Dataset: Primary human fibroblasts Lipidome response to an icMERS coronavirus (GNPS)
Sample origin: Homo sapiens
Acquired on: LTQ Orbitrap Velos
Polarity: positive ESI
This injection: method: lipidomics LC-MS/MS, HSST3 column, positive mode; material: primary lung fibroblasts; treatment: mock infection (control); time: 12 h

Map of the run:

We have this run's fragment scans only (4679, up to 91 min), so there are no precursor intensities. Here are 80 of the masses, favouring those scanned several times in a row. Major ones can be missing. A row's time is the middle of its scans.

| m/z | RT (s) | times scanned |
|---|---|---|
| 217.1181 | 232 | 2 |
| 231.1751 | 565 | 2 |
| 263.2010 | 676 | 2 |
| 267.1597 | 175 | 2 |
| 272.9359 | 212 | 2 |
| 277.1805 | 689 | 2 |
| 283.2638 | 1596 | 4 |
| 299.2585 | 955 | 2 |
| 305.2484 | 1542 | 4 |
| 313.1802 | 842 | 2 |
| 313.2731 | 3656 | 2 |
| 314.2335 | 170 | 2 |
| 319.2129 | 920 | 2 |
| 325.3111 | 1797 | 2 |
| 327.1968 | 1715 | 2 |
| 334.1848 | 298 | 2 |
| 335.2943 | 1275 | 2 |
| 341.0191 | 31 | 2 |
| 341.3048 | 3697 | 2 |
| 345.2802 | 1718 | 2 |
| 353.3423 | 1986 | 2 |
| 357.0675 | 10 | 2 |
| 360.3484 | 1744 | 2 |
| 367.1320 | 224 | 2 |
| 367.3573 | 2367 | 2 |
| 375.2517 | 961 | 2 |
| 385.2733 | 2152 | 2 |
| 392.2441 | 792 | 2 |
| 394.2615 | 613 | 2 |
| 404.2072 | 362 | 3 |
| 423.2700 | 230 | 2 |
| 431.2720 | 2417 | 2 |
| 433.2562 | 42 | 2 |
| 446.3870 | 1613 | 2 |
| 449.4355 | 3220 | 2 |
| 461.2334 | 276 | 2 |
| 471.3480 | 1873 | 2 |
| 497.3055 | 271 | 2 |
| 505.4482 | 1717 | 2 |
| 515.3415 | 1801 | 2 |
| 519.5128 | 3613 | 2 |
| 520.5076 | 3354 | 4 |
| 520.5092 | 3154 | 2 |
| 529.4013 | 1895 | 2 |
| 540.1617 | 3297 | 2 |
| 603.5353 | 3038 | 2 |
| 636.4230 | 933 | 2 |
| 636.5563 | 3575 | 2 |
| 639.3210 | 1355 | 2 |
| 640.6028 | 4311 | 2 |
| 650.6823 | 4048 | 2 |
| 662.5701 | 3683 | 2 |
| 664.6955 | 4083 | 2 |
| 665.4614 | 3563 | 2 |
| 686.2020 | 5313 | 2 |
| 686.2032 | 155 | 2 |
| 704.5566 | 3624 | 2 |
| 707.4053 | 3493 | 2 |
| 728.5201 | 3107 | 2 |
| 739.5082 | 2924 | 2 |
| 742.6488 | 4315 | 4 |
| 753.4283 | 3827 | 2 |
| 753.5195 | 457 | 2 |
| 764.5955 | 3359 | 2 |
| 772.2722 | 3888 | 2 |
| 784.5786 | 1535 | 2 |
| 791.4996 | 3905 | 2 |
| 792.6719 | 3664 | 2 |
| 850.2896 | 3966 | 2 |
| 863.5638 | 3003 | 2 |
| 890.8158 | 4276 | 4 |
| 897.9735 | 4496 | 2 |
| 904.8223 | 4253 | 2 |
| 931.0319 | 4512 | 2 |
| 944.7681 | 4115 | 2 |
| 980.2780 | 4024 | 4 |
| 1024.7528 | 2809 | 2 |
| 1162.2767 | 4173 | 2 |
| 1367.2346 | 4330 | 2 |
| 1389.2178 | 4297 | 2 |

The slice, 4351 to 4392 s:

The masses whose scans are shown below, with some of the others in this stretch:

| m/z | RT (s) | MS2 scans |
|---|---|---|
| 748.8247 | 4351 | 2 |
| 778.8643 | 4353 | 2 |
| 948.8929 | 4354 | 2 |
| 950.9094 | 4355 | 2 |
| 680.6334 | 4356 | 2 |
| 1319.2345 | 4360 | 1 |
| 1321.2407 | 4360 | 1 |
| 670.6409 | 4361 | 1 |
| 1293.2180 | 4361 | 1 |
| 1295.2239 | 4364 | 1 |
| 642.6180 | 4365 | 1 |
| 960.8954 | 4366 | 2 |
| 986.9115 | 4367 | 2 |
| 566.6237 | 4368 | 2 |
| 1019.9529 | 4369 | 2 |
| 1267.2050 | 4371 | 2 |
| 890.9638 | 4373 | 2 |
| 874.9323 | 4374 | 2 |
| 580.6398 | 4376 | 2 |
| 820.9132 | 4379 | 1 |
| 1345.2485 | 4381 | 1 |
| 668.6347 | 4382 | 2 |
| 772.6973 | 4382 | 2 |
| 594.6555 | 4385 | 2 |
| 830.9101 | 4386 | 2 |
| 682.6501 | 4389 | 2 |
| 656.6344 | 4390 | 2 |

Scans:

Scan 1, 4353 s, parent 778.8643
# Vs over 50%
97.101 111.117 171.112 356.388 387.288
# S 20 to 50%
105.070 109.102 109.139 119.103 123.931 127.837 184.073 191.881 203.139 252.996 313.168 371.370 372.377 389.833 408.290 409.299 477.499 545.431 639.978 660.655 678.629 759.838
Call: Low-mass fragments fit 111.117 C8H15+, 109.102 C8H13+, 105.070 C8H9+, 97.101 C7H13+.

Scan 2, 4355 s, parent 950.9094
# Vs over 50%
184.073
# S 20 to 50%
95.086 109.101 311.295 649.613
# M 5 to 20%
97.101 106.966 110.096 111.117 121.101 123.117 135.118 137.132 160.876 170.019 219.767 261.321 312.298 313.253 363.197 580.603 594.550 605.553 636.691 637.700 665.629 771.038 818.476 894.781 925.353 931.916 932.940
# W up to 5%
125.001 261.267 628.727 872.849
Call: Low-mass fragments fit 137.132 C10H17+, 123.117 C9H15+, 121.101 C9H13+, 111.117 C8H15+, 110.096 C7H12N+, 109.101 C8H13+, 97.101 C7H13+, 95.086 C7H11+.

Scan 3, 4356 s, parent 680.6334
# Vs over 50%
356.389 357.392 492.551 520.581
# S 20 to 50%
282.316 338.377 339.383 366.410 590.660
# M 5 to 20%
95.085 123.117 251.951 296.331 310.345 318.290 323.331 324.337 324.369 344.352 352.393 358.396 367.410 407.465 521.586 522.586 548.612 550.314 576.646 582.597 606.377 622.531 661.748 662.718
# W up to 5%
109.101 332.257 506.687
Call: Low-mass fragments fit 123.117 C9H15+, 95.085 C7H11+.

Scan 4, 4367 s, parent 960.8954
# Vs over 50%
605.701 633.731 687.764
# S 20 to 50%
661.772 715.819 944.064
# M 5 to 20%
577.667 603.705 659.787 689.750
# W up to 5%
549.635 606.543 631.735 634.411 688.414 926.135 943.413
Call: Best ion formula, uncertain: C61H118NO6+.

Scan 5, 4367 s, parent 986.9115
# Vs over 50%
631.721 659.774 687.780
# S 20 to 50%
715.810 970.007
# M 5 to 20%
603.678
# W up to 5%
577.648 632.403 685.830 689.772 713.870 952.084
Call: Best ion formula, uncertain: C63H120NO6+. This scan alone may not settle the call.

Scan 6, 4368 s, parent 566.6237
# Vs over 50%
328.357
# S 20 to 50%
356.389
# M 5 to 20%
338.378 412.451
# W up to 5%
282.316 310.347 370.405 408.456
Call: The ion is C38H80NO+.
Structure candidates for C38H79NO [M+H]+, most likely first:
- N-ethyl-N-octadecyloctadecan-1-amine oxide, CCCCCCCCCCCCCCCCCC[N+]([O-])(CC)CCCCCCCCCCCCCCCCCC 7%
- N-ethoxy-N-octadecyloctadecan-1-amine, CCCCCCCCCCCCCCCCCCN(CCCCCCCCCCCCCCCCCC)OCC 5%
- something else 88%
Peaks:
- 282.316 = C19H40N+
- 310.347 = C21H44N+
- 328.357 = C21H46NO+
- 338.378 = C23H48N+
- 356.389 = C23H50NO+
- 412.451 = C27H58NO+

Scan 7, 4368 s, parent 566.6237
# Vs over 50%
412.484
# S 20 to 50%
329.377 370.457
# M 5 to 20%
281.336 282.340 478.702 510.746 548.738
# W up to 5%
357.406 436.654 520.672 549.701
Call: The ion is C38H80NO+. This scan alone may not settle the call.

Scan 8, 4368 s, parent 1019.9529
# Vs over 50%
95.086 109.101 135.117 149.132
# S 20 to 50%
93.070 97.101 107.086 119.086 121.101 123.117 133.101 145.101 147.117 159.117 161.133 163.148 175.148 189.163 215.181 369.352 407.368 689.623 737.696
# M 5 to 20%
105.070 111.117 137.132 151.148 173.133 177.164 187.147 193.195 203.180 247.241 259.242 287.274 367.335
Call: Low-mass fragments fit 173.133 C13H17+, 163.148 C12H19+, 161.133 C12H17+, 159.117 C12H15+, 151.148 C11H19+, 149.132 C11H17+, 147.117 C11H15+, 145.101 C11H13+, 137.132 C10H17+, 135.117 C10H15+, 133.101 C10H13+, 123.117 C9H15+, 121.101 C9H13+, 119.086 C9H11+, 111.117 C8H15+, 109.101 C8H13+, 107.086 C8H11+, 105.070 C8H9+, 97.101 C7H13+, 95.086 C7H11+, 93.070 C7H9+.

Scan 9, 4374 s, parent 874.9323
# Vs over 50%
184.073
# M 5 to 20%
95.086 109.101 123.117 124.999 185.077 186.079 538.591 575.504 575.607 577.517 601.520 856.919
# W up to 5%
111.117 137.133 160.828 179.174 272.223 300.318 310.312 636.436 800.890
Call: Low-mass fragments fit 123.117 C9H15+, 109.101 C8H13+, 95.086 C7H11+.

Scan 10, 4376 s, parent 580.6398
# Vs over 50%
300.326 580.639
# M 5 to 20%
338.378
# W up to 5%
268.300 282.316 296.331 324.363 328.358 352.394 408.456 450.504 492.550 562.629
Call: Ion C39H82NO+, likely [M+H]+ of C39H81NO; structure open.
Peaks:
- 296.331 = C20H42N+
- 300.326 = C19H42NO+
- 324.363 = C22H46N+
- 328.358 = C21H46NO+
- 338.378 = C23H48N+
- 352.394 = C24H50N+
- 562.629 = C39H80N+
- 580.639 = C39H82NO+ precursor

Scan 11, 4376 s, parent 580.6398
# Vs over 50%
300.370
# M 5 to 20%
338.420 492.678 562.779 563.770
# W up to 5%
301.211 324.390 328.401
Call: The ion is C39H82NO+. This scan alone may not settle the call.

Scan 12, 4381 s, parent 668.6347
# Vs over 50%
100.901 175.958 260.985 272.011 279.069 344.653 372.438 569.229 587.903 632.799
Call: Best ion formula, uncertain: C45H82NO2+. This scan alone may not settle the call.

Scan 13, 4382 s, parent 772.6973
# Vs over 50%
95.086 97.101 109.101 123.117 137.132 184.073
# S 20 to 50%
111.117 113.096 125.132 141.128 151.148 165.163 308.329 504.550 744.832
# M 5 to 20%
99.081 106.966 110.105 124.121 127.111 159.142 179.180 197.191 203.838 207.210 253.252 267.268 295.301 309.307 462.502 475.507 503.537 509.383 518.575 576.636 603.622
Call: Low-mass fragments fit 165.163 C12H21+, 151.148 C11H19+, 137.132 C10H17+, 125.132 C9H17+, 123.117 C9H15+, 111.117 C8H15+, 109.101 C8H13+, 97.101 C7H13+, 95.086 C7H11+.

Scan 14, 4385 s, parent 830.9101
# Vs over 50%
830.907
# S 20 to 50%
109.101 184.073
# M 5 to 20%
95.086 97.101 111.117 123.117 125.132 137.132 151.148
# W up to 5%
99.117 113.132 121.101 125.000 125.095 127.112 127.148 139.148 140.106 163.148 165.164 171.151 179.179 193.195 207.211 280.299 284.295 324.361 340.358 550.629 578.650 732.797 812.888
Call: Low-mass fragments fit 165.164 C12H21+, 151.148 C11H19+, 137.132 C10H17+, 125.132 C9H17+, 123.117 C9H15+, 111.117 C8H15+, 109.101 C8H13+, 97.101 C7H13+, 95.086 C7H11+.

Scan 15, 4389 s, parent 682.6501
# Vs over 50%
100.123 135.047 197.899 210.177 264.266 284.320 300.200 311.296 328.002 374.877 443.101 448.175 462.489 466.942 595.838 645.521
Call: Best ion formula, uncertain: C46H84NO2+.

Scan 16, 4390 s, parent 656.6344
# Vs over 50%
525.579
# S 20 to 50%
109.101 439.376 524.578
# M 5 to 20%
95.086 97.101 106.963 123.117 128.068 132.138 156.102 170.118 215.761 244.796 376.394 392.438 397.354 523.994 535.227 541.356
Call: Best ion formula, uncertain: C44H82NO2+. This scan alone may not settle the call.

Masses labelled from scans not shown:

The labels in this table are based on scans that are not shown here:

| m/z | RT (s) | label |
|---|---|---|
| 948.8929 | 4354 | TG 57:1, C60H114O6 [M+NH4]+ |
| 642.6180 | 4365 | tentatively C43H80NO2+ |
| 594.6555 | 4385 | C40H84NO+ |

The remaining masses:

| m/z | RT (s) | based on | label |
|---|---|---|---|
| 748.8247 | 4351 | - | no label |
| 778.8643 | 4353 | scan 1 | no label |
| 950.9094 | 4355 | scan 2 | no label |
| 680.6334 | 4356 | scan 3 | no label |
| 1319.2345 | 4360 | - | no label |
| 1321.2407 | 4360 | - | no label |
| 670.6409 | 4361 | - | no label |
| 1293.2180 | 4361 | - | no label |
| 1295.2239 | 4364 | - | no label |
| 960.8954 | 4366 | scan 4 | tentatively C61H118NO6+ |
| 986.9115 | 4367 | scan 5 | tentatively C63H120NO6+ |
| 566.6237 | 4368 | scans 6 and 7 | C38H80NO+ |
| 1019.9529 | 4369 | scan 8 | no label |
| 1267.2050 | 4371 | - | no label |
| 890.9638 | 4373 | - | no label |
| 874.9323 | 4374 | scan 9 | no label |
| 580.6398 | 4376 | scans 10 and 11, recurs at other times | probably C39H81NO [M+H]+ (perhaps background, or a peak's tail) |
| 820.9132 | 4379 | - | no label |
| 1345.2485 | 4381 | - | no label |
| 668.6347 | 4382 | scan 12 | tentatively C45H82NO2+ |
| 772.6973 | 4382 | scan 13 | no label |
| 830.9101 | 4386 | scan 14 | no label |
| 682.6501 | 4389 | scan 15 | tentatively C46H84NO2+ |
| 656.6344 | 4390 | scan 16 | tentatively C44H82NO2+ |